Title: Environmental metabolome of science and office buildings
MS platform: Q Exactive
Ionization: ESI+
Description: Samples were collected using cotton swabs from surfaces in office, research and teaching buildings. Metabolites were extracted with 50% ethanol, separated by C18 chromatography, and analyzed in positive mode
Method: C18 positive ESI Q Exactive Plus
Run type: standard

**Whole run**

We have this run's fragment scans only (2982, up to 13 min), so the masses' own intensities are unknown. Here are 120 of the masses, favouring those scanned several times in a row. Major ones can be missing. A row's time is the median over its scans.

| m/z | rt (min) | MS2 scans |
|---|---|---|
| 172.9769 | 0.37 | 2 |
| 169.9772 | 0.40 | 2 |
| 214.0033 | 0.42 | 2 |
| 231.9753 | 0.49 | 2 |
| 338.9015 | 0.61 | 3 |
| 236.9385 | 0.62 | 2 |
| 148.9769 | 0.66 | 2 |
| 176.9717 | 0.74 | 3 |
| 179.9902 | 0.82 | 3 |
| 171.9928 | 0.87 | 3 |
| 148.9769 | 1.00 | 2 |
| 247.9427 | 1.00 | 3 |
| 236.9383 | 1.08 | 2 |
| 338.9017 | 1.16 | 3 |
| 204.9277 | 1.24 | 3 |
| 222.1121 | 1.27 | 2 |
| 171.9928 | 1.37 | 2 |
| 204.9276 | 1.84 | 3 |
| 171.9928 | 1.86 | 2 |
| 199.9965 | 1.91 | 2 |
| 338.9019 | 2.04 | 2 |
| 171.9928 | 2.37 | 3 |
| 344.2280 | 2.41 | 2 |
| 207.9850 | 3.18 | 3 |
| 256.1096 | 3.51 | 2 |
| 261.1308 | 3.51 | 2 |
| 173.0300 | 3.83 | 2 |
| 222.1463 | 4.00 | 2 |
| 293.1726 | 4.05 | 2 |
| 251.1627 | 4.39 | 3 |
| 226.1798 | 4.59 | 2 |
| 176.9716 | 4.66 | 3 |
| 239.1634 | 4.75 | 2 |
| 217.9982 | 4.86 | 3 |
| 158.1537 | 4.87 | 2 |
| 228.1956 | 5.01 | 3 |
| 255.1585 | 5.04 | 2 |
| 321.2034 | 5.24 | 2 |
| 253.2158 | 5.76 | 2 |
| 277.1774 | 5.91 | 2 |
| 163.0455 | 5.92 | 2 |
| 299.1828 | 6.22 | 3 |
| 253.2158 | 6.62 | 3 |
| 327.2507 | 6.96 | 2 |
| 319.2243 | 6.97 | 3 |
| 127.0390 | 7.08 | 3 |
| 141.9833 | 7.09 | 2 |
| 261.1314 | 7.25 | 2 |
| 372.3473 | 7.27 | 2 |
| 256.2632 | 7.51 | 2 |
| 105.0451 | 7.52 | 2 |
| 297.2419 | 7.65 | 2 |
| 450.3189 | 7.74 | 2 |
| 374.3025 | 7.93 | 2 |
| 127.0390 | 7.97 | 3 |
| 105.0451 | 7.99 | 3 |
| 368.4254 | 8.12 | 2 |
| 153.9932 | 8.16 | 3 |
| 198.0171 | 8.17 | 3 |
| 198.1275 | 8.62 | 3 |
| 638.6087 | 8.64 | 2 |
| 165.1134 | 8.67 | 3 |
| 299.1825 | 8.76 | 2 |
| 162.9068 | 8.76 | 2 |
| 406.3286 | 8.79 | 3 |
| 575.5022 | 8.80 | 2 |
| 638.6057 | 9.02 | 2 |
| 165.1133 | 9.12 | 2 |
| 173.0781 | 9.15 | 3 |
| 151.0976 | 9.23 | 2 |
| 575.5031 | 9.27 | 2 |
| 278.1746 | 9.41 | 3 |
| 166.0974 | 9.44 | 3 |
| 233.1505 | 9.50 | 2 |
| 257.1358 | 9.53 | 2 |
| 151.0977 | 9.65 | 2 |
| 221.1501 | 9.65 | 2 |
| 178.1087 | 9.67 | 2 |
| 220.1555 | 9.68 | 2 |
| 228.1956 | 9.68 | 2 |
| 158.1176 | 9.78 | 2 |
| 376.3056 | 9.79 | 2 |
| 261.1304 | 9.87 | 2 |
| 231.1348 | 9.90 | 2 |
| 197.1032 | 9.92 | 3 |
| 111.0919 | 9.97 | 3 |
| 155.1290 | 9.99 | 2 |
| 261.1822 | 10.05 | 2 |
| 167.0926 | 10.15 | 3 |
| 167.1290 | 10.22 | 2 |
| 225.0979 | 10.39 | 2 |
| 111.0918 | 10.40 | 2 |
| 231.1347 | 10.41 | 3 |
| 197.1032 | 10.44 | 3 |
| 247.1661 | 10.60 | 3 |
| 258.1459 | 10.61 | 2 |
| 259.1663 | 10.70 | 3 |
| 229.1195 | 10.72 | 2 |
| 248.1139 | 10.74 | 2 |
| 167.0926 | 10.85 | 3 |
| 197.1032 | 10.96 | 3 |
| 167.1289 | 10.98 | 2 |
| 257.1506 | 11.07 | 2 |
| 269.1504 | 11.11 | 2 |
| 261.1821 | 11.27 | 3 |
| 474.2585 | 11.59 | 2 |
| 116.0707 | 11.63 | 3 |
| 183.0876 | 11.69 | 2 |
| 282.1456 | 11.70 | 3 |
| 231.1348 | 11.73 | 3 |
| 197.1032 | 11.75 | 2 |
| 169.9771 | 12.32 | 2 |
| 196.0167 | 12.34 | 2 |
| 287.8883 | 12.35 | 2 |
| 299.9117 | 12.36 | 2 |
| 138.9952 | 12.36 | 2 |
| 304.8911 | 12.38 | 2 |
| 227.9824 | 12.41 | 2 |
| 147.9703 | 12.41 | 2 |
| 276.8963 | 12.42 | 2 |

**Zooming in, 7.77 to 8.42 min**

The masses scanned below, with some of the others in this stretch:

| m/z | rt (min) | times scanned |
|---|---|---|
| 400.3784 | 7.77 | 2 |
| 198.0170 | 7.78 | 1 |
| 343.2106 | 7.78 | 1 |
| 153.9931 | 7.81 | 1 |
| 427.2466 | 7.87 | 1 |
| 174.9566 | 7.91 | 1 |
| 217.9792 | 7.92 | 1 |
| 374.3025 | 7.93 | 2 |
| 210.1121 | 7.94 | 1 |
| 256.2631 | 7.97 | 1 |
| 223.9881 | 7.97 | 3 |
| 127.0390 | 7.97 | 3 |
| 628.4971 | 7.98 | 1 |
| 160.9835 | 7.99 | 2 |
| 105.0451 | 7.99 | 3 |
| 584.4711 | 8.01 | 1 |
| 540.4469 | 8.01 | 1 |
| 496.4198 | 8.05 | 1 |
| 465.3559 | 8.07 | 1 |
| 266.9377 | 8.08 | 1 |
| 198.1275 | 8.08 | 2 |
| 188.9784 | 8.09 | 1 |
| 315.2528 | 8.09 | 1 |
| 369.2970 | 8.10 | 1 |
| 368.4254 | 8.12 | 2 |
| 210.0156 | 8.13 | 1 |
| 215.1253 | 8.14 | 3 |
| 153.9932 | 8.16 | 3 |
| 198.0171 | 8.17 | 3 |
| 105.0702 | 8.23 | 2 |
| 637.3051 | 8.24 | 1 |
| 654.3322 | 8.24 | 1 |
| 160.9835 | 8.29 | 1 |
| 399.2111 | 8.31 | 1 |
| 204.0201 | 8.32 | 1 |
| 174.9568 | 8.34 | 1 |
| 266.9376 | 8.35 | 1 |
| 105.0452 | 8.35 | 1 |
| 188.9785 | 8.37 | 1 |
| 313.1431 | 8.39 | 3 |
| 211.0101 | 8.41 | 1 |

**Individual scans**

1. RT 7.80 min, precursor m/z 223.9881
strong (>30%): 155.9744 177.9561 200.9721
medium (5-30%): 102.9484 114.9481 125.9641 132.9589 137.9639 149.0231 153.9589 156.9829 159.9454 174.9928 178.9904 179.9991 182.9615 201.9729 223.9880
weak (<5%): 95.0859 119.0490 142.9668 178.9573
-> Reads as inorganic or metal-containing ion. (p = 0.80)

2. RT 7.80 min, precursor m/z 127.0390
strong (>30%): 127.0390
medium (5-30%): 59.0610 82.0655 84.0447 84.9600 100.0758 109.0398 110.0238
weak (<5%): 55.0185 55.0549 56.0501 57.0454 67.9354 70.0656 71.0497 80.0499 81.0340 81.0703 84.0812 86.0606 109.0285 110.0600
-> Ion formula C6H7O3+; adduct and structure open. This scan alone may not settle the call.

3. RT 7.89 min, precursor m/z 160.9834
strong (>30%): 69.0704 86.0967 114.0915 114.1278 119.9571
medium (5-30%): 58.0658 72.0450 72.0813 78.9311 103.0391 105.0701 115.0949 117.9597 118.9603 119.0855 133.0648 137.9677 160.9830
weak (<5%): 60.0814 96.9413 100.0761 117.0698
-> No confident match or formula.

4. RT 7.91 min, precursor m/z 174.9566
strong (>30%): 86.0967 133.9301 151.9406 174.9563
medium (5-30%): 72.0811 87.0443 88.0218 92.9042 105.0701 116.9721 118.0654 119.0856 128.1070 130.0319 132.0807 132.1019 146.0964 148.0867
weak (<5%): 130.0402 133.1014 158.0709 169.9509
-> Unassigned.

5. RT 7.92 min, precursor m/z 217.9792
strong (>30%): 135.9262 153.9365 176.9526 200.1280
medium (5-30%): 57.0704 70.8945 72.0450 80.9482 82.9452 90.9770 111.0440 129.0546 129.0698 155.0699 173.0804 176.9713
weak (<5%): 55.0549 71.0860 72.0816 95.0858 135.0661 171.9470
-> Reads as inorganic or metal-containing ion. This scan alone may not settle the call. (p = 0.78)

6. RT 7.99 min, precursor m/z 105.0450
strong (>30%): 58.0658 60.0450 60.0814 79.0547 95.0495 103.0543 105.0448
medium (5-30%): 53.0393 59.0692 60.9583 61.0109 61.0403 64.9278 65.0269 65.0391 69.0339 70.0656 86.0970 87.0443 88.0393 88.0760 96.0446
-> Unknown.

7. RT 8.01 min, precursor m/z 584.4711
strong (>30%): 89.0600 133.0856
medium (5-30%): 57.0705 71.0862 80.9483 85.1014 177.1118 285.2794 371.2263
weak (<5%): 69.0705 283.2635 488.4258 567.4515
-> Tentatively CCCCCCCCCCCCCCOCCOCCOCCOCCOCCOCCOCCOCCO or a related isomer (C30H62O9, [M+NH4]+). (p = 0.59).
Peak formulas, by exact mass: 57.0705: C4H9+; 71.0862: C5H11+; 85.1014: C6H13+; 89.0600: C4H9O2+; 133.0856: C6H13O3+; 177.1118: C8H17O4+; 283.2635: C18H35O2+; 285.2794: C18H37O2+

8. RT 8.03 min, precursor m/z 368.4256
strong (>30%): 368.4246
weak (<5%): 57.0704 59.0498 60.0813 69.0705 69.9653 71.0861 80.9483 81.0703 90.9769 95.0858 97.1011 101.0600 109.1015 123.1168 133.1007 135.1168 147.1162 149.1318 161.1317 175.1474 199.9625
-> Tentative composition C25H54N+. This scan alone may not settle the call.

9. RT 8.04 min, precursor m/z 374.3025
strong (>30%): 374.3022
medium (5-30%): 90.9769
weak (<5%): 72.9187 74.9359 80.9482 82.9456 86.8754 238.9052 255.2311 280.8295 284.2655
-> Ion formula C22H41NNaO2+; adduct and structure open. Another ion of the same compound would help confirm this.

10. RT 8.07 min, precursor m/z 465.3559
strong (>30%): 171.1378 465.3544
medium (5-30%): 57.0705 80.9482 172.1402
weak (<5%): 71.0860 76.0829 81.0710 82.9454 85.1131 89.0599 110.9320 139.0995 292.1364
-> Candidate ion formulas, none certain: C28H49O5+ 0.40. Fragments with one fitting formula: 89.0599 C4H9O2+, 57.0705 C4H9+.

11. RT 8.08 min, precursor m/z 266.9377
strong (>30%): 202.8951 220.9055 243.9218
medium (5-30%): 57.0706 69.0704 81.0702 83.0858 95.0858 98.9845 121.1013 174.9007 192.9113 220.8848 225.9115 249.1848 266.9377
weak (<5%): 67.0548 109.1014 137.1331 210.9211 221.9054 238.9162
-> Reads as inorganic or metal-containing ion. This scan alone may not settle the call. (p = 0.78)

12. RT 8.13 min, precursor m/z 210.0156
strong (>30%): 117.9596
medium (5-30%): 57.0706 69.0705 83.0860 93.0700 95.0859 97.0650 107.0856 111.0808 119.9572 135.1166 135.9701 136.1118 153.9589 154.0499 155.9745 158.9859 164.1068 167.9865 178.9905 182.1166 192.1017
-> Fragments with one fitting formula: 57.0706 C4H9+.

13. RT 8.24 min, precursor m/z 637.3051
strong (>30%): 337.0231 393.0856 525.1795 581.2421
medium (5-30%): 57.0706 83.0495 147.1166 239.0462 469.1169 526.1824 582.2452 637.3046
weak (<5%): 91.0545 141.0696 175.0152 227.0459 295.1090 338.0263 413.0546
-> [M+H]+ of C33H50O8P2; best candidate, uncertain: CC(C)(C)c1ccc(OP2(=O)OCC3(CO2)COP(=O)(Oc2ccc(C(C)(C)C)cc2C(C)(C)C)OC3)c(C(C)(C)C)c1. (p = 0.65). Class: Organic phosphoric acids and derivatives.
Peak formulas, by exact mass: 57.0706: C4H9+; 83.0495: C5H7O+; 147.1166: C11H15+; 239.0462: C11H12O4P+; 337.0231: C11H15O8P2+; 393.0856: C15H23O8P2+; 469.1169: C21H27O8P2+; 525.1795: C25H35O8P2+; 581.2421: C29H43O8P2+; 637.3046: C33H51O8P2+ (precursor)
Chance of each structure for C33H50O8P2 [M+H]+: CC(C)(C)c1ccc(OP2(=O)OCC3(CO2)COP(=O)(Oc2ccc(C(C)(C)C)cc2C(C)(C)C)OC3)c(C(C)(C)C)c1 0.65; something else 0.35

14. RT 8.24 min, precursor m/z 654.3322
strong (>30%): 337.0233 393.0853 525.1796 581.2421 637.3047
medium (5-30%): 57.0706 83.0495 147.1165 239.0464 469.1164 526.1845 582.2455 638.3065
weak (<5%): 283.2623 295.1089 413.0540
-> Appears at about the same time as scan 13, and together they fit one molecule, C33H50O8P2, as [M+H]+ there and [M+NH4]+ here. [M+NH4]+ of C33H50O8P2; best candidate, uncertain: CC(C)(C)c1ccc(OP2(=O)OCC3(CO2)COP(=O)(Oc2ccc(C(C)(C)C)cc2C(C)(C)C)OC3)c(C(C)(C)C)c1. (p = 0.65). Class: Organic phosphoric acids and derivatives.
Peak formulas, by exact mass: 57.0706: C4H9+; 83.0495: C5H7O+; 147.1165: C11H15+; 239.0464: C11H12O4P+; 337.0233: C11H15O8P2+; 393.0853: C15H23O8P2+; 469.1164: C21H27O8P2+; 525.1796: C25H35O8P2+; 581.2421: C29H43O8P2+; 637.3047: C33H51O8P2+
Chance of each structure for C33H50O8P2 [M+NH4]+: CC(C)(C)c1ccc(OP2(=O)OCC3(CO2)COP(=O)(Oc2ccc(C(C)(C)C)cc2C(C)(C)C)OC3)c(C(C)(C)C)c1 0.65; something else 0.35

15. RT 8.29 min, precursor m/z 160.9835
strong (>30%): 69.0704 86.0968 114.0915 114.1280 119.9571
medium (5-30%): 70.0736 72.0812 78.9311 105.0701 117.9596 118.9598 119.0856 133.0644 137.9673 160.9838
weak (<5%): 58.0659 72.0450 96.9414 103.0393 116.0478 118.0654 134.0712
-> No confident match or formula.

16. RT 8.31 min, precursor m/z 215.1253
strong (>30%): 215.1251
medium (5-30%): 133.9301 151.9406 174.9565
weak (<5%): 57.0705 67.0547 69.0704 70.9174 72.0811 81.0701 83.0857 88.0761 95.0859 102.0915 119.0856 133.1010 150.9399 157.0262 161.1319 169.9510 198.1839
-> Tentative composition C9H20NaO4+. This spectrum alone may not be enough to confirm it.

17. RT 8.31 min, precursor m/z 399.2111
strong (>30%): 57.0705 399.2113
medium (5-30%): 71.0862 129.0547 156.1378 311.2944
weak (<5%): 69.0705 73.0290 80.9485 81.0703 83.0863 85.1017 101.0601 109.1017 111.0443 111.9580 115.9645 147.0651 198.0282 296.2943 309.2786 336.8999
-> Fragments with one fitting formula: 129.0547 C6H9O3+, 111.0443 C6H7O2+, 109.1017 C8H13+, 101.0601 C5H9O2+, 85.1017 C6H13+, 83.0863 C6H11+, 81.0703 C6H9+, 73.0290 C3H5O2+, 71.0862 C5H11+, 69.0705 C5H9+, 57.0705 C4H9+.

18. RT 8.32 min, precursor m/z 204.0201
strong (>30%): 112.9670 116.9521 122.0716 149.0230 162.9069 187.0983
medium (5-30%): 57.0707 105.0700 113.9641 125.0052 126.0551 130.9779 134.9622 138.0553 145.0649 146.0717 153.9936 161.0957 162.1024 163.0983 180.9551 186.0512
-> Fragments with one fitting formula: 126.0551 C6H8NO2+.

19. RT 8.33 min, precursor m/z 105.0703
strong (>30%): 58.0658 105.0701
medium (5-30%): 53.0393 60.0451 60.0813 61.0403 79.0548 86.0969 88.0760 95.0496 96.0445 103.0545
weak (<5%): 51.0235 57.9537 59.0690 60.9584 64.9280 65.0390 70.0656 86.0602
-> Fragments with one fitting formula: 103.0545 C8H7+, 79.0548 C6H7+, 65.0390 C5H5+, 53.0393 C4H5+, 51.0235 C4H3+.

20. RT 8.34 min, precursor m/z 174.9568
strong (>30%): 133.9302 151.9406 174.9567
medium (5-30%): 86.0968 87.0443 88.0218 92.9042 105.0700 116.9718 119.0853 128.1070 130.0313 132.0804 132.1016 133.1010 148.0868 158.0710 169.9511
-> Not annotated.

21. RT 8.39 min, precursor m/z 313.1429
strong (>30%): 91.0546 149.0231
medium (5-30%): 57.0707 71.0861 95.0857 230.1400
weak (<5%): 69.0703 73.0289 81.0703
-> Tentatively Benzyl butyl phthalate, CCCCOC(=O)c1ccccc1C(=O)OCc1ccccc1 or a related isomer (C19H20O4, [M+H]+). (p = 0.68). Class: Benzene and substituted derivatives.
Peak formulas, by exact mass: 57.0707: C4H9+; 71.0861: C5H11+; 73.0289: C3H5O2+; 81.0703: C6H9+; 91.0546: C7H7+; 95.0857: C7H11+; 149.0231: C8H5O3+

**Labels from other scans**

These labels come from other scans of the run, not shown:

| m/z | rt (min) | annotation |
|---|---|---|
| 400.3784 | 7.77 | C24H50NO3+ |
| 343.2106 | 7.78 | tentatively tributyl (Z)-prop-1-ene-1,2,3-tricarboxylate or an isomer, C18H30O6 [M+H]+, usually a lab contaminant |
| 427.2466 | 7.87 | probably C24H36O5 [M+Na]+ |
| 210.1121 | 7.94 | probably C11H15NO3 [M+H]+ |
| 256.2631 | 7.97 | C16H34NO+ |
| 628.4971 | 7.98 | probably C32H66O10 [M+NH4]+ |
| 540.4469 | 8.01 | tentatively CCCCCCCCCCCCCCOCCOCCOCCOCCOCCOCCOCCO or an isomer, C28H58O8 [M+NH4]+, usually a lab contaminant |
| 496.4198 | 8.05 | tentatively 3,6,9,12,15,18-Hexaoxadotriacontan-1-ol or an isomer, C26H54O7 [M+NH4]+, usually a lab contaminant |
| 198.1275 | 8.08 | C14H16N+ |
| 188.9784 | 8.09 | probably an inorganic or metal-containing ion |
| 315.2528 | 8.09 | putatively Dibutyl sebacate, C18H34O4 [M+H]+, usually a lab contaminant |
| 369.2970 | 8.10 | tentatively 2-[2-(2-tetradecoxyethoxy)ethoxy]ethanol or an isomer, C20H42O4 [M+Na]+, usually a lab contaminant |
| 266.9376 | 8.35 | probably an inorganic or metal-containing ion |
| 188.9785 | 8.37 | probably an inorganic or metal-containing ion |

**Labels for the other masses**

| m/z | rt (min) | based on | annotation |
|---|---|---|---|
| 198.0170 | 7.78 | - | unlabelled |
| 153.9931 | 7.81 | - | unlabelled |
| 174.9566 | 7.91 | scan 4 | unlabelled |
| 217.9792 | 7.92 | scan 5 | probably an inorganic or metal-containing ion |
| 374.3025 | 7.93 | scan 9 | probably C22H41NNaO2+ |
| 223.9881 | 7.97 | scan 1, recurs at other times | probably an inorganic or metal-containing ion (perhaps background, or a peak's tail) |
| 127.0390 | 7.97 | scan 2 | probably C6H7O3+ |
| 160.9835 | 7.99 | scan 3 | unlabelled |
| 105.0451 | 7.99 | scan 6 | unlabelled |
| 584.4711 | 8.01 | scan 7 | tentatively CCCCCCCCCCCCCCOCCOCCOCCOCCOCCOCCOCCOCCO or an isomer, C30H62O9 [M+NH4]+, usually a lab contaminant |
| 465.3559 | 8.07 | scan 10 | unlabelled |
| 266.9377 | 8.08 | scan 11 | probably an inorganic or metal-containing ion |
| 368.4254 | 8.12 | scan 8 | tentatively C25H54N+ |
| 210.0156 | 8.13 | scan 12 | unlabelled |
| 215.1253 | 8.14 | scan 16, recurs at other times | tentatively C9H20NaO4+ (perhaps background, or a peak's tail) |
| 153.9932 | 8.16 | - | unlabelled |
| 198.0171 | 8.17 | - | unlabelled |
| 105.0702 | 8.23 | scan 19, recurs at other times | unlabelled (perhaps background, or a peak's tail) |
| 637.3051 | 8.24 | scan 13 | tentatively CC(C)(C)c1ccc(OP2(=O)OCC3(CO2)COP(=O)(Oc2ccc(C(C)(C)C)cc2C(C)(C)C)OC3)c(C(C)(C)C)c1, C33H50O8P2 [M+H]+, usually a lab contaminant |
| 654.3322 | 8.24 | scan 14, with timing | probably [M+NH4]+ of the molecule that gives 637.3051 (C33H50O8P2), usually a lab contaminant |
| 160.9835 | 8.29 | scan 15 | unlabelled |
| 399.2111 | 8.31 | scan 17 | unlabelled |
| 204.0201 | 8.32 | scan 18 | unlabelled |
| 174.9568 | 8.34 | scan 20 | unlabelled |
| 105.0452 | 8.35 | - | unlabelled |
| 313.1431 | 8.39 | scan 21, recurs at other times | tentatively Benzyl butyl phthalate or an isomer, C19H20O4 [M+H]+, usually a lab contaminant (perhaps background, or a peak's tail) |
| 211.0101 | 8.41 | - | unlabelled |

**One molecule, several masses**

- At 8.24 min, 2 masses probably come from one molecule, tentatively CC(C)(C)c1ccc(OP2(=O)OCC3(CO2)COP(=O)(Oc2ccc(C(C)(C)C)cc2C(C)(C)C)OC3)c(C(C)(C)C)c1 (C33H50O8P2), usually a lab contaminant: 637.3051 [M+H]+ and 654.3322 [M+NH4]+.